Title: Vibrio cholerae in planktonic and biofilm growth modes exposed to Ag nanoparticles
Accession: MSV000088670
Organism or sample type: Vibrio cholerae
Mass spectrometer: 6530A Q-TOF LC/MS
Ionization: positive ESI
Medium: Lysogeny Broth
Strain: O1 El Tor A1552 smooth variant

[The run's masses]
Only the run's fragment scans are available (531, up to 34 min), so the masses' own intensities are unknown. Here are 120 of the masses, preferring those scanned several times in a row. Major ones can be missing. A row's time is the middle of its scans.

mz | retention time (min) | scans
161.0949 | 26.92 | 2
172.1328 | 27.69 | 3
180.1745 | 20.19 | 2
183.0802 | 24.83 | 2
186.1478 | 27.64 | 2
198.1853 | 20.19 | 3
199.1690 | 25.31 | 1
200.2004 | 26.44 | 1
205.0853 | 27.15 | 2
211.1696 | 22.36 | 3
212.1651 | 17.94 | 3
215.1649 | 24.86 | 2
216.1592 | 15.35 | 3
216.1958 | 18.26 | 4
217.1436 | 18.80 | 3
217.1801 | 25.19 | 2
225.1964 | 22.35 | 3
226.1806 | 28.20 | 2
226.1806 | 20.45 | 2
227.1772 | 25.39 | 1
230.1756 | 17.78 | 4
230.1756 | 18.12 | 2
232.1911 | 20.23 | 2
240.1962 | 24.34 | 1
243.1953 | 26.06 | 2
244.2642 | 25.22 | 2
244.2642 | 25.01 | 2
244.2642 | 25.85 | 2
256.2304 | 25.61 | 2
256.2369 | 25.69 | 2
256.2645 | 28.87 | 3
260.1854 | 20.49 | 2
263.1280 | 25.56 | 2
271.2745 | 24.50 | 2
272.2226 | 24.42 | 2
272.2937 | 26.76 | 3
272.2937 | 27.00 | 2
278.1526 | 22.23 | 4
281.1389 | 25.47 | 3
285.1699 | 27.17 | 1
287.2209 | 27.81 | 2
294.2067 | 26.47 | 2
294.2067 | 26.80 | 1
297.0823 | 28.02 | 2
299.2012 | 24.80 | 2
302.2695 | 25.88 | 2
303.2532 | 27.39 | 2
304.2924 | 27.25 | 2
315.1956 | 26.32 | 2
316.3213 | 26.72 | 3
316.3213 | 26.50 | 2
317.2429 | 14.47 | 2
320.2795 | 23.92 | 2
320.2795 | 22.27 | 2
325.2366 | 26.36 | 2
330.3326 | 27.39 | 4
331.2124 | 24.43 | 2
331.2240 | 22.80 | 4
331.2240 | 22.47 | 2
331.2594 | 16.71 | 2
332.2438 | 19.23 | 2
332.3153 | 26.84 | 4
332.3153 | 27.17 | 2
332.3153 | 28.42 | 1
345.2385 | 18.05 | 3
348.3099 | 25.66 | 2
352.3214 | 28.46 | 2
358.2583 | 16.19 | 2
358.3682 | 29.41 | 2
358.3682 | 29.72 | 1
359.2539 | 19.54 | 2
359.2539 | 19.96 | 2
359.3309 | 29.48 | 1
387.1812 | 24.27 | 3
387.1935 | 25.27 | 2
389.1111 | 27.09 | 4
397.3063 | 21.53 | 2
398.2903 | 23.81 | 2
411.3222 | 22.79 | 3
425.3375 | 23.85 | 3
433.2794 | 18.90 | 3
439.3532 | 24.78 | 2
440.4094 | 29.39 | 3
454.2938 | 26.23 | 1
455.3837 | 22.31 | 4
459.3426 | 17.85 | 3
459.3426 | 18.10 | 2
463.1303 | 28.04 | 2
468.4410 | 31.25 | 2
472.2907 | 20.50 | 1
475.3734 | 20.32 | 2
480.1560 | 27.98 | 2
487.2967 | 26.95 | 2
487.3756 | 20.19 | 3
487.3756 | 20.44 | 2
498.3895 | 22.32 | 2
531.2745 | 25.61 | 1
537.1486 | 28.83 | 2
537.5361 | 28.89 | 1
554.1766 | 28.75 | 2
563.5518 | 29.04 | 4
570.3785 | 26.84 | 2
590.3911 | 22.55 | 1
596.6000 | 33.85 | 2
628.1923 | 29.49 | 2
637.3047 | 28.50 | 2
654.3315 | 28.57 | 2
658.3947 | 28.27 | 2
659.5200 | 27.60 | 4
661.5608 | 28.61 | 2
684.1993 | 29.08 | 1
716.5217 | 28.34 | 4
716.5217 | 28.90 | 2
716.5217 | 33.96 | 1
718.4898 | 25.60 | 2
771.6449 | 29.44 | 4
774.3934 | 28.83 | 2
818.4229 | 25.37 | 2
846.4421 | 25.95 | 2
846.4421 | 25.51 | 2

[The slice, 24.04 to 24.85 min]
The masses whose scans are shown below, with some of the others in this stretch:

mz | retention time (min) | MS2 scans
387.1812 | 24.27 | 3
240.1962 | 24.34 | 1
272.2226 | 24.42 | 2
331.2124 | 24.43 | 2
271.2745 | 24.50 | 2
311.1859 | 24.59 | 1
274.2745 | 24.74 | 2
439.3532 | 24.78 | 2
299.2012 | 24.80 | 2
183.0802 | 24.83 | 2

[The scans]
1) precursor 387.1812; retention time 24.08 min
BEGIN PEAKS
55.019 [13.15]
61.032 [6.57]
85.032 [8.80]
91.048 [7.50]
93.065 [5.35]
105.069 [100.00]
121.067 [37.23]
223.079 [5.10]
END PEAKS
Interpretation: Ion C22H27O6+, likely [M+H]+ of C22H26O6; structure open. This scan alone may not settle the call. Confidence 0.86.
Assigned peaks: m/z 105.069 C8H9+
Possible structures for C22H26O6 [M+H]+ (probability): 46% Cc1ccc(C2OC3COC(c4ccc(C)cc4)OC3C(C(O)CO)O2)cc1; 5% Cc1ccc(C2OCC(C3OC(c4ccc(C)cc4)OC3C(O)CO)O2)cc1; 3% Cc1ccc(C2OCC(C(O)C(O)C3COC(c4ccc(C)cc4)O3)O2)cc1; 46% other

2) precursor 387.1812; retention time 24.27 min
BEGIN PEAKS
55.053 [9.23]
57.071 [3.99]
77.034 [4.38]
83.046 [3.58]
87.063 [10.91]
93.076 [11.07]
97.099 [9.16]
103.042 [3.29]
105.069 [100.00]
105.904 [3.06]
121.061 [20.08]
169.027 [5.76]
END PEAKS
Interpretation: [M+H]+ of C22H26O6; best candidate, uncertain: Cc1ccc(C2OC3COC(c4ccc(C)cc4)OC3C(C(O)CO)O2)cc1. This scan alone may not settle the call. Confidence 0.60.
Assigned peaks: m/z 55.053 C4H7+; m/z 105.069 C8H9+
Possible structures for C22H26O6 [M+H]+ (probability): 60% Cc1ccc(C2OC3COC(c4ccc(C)cc4)OC3C(C(O)CO)O2)cc1; 3% Cc1ccccc1C1OC2COC(c3ccccc3C)OC2C(C(O)CO)O1; 37% other

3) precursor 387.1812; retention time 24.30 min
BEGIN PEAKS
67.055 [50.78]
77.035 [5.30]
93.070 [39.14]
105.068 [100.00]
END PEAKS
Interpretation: Ion formula C22H27O6+; adduct and structure open. This scan alone may not settle the call. Some main peaks are unassigned, so the spectrum may be mixed.

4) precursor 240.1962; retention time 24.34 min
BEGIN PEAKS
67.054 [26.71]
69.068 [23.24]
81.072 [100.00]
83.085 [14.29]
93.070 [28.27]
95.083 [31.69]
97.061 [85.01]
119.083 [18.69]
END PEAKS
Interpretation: Best ion formula, uncertain: C14H26NO2+. Some main peaks are unassigned, so the spectrum may be mixed.

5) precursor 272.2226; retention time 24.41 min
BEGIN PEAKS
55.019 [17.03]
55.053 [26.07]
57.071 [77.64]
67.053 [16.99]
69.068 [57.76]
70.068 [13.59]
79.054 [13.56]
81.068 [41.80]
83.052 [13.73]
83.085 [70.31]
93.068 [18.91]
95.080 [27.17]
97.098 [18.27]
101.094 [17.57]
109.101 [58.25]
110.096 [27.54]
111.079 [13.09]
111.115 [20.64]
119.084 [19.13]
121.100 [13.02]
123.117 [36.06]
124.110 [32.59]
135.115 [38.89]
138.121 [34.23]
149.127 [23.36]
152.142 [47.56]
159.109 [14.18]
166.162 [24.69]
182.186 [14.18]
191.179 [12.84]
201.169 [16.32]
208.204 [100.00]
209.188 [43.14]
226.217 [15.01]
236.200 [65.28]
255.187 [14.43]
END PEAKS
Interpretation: Ion formula C15H30NO3+; adduct and structure open. This scan alone may not settle the call.

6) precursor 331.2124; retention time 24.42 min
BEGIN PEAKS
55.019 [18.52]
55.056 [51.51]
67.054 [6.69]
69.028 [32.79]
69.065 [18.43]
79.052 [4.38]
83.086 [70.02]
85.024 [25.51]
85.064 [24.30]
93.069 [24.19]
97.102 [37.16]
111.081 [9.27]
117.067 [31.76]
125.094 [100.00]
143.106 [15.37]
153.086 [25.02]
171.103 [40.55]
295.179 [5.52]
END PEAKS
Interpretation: Best ion formula, uncertain: C17H31O6+. This scan alone may not settle the call. Some main peaks are unassigned, so the spectrum may be mixed.

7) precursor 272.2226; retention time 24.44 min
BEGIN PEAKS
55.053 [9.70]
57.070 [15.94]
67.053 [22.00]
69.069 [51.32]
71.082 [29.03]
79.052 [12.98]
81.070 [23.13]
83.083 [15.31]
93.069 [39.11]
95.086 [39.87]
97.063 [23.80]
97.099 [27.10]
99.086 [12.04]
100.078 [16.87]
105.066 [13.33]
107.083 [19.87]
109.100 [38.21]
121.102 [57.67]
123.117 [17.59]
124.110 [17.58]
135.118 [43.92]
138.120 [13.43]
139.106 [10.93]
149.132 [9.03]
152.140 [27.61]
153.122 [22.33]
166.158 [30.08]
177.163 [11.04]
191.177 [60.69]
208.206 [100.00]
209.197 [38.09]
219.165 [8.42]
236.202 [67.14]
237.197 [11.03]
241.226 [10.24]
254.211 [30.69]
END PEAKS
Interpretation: Ion C15H30NO3+, likely [M+H]+ of C15H29NO3; structure open. Confidence 0.86.
Assigned peaks: m/z 55.053 C4H7+; m/z 57.070 C4H9+; m/z 69.069 C5H9+; m/z 81.070 C6H9+; m/z 93.069 C7H9+; m/z 95.086 C7H11+; m/z 121.102 C9H13+; m/z 123.117 C9H15+; m/z 135.118 C10H15+; m/z 149.132 C11H17+; m/z 166.158 C11H20N+; m/z 177.163 C13H21+; m/z 208.206 C14H26N+ (loss of CH2O2 + H2O); m/z 236.202 C15H26NO+ (loss of 2 H2O); m/z 254.211 C15H28NO2+ (loss of H2O)
Possible structures for C15H29NO3 [M+H]+ (probability): 12% 15-amino-15-oxopentadecanoic acid, NC(=O)CCCCCCCCCCCCCC(=O)O (in silico); 88% other

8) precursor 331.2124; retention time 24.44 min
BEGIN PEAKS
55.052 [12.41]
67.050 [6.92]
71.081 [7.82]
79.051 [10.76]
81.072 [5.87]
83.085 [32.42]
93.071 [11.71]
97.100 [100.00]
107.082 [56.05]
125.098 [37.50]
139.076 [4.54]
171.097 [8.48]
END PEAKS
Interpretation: By mass alone: 97.100 C7H13+, 83.085 C6H11+.

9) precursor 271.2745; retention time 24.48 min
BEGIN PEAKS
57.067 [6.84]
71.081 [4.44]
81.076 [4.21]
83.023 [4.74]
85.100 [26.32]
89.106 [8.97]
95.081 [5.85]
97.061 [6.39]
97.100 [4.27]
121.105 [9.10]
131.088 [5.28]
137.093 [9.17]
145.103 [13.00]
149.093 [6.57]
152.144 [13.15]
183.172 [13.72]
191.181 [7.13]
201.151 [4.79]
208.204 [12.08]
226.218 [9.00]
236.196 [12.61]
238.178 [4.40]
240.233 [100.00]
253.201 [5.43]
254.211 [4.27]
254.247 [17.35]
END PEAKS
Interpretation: [M+H]+ of C16H34N2O; a weak lead is putrescine-C12:0, CCCCCCCCCCCC(=O)NCCCCN or something close to it. Confidence 0.58.
Assigned peaks: m/z 89.106 C4H13N2+; m/z 226.218 C14H28NO+ (loss of C2H7N); m/z 240.233 C15H30NO+ (loss of CH5N); m/z 254.247 C16H32NO+ (loss of NH3)

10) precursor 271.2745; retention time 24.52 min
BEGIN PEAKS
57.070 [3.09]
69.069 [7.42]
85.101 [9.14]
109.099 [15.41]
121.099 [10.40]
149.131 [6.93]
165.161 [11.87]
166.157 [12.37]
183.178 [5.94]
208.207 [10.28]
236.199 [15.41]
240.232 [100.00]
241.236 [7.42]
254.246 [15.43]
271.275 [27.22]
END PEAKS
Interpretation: Ion C16H35N2O+, likely [M+H]+ of C16H34N2O; structure open. Confidence 0.93.
Assigned peaks: m/z 69.069 C5H9+; m/z 85.101 C6H13+; m/z 149.131 C11H17+; m/z 208.207 C14H26N+; m/z 240.232 C15H30NO+ (loss of CH5N); m/z 254.246 C16H32NO+ (loss of NH3); m/z 271.275 precursor

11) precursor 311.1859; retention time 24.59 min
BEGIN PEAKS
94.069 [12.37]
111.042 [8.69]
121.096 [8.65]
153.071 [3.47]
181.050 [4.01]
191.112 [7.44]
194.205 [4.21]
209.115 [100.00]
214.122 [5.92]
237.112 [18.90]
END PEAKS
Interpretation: Ion formula C17H27O5+; adduct and structure open. This scan alone may not settle the call.

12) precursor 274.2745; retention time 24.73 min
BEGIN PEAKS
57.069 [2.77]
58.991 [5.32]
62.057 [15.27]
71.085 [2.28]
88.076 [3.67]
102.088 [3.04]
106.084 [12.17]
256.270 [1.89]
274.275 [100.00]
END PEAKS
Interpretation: Ion C16H36NO2+, likely [M+H]+ of C16H35NO2; structure open.

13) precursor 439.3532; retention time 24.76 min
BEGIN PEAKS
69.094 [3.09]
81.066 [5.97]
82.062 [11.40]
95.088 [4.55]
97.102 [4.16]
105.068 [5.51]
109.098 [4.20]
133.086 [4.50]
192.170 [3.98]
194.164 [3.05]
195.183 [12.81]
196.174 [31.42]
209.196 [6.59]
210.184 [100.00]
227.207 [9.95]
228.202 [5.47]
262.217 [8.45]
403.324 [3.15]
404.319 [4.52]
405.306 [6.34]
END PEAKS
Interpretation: Best ion formula, uncertain: C25H47N2O4+. Confidence 0.59.
Assigned peaks: m/z 97.102 C7H13+; m/z 210.184 C13H24NO+; m/z 262.217 C17H28NO+; m/z 404.319 C25H42NO3+ (loss of H2O + NH3)

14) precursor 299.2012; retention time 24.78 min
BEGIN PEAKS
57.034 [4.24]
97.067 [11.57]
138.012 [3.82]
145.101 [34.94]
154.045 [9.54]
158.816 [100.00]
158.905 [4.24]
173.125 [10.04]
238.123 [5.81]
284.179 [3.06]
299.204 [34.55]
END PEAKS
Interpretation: Best ion formula, uncertain: C20H27O2+. This scan alone may not settle the call. Some main peaks are unassigned, so the spectrum may be mixed.

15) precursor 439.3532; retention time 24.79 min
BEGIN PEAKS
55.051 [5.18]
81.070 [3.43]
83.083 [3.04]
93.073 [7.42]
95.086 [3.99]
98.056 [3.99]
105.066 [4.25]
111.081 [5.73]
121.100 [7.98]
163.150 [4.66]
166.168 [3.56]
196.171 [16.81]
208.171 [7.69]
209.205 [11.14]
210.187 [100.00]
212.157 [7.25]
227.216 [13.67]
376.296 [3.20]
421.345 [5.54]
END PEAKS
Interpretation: Best ion formula, uncertain: C25H47N2O4+. This scan alone may not settle the call. Confidence 0.86.
Assigned peaks: m/z 105.066 C3H9N2O2+; m/z 111.081 C7H11O+; m/z 196.171 C12H22NO+; m/z 208.171 C13H22NO+; m/z 210.187 C13H24NO+; m/z 421.345 C25H45N2O3+ (loss of H2O)

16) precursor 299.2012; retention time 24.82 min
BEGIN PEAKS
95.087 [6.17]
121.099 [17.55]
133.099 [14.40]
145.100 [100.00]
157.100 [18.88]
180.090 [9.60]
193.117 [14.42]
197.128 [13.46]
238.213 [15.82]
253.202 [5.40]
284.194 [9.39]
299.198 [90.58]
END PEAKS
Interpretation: Best ion formula, uncertain: C20H27O2+. Confidence 0.87.
Assigned peaks: m/z 145.100 C11H13+; m/z 157.100 C12H13+; m/z 299.198 precursor
Possible structures for C20H26O2 [M+H]+ (probability): 13% CC12CCC3C(CCC4=CC(=O)C5CC5C43C)C1CCC2=O; 87% other

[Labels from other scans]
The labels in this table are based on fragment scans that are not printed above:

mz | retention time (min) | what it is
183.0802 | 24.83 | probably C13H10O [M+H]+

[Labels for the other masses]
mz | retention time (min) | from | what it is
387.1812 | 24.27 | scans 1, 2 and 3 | tentatively Cc1ccc(C2OC3COC(c4ccc(C)cc4)OC3C(C(O)CO)O2)cc1, C22H26O6 [M+H]+
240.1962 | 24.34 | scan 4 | tentatively C14H26NO2+ (the spectrum may be mixed)
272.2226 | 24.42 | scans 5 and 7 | probably C15H29NO3 [M+H]+
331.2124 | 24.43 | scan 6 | tentatively C17H31O6+ (the spectrum may be mixed)
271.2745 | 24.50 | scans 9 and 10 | tentatively putrescine-C12:0 or an isomer, C16H34N2O [M+H]+
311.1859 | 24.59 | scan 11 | probably C17H27O5+
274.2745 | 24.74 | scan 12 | probably C16H35NO2 [M+H]+
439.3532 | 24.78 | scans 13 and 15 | tentatively C25H47N2O4+
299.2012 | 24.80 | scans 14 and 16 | tentatively C20H27O2+ (the spectrum may be mixed)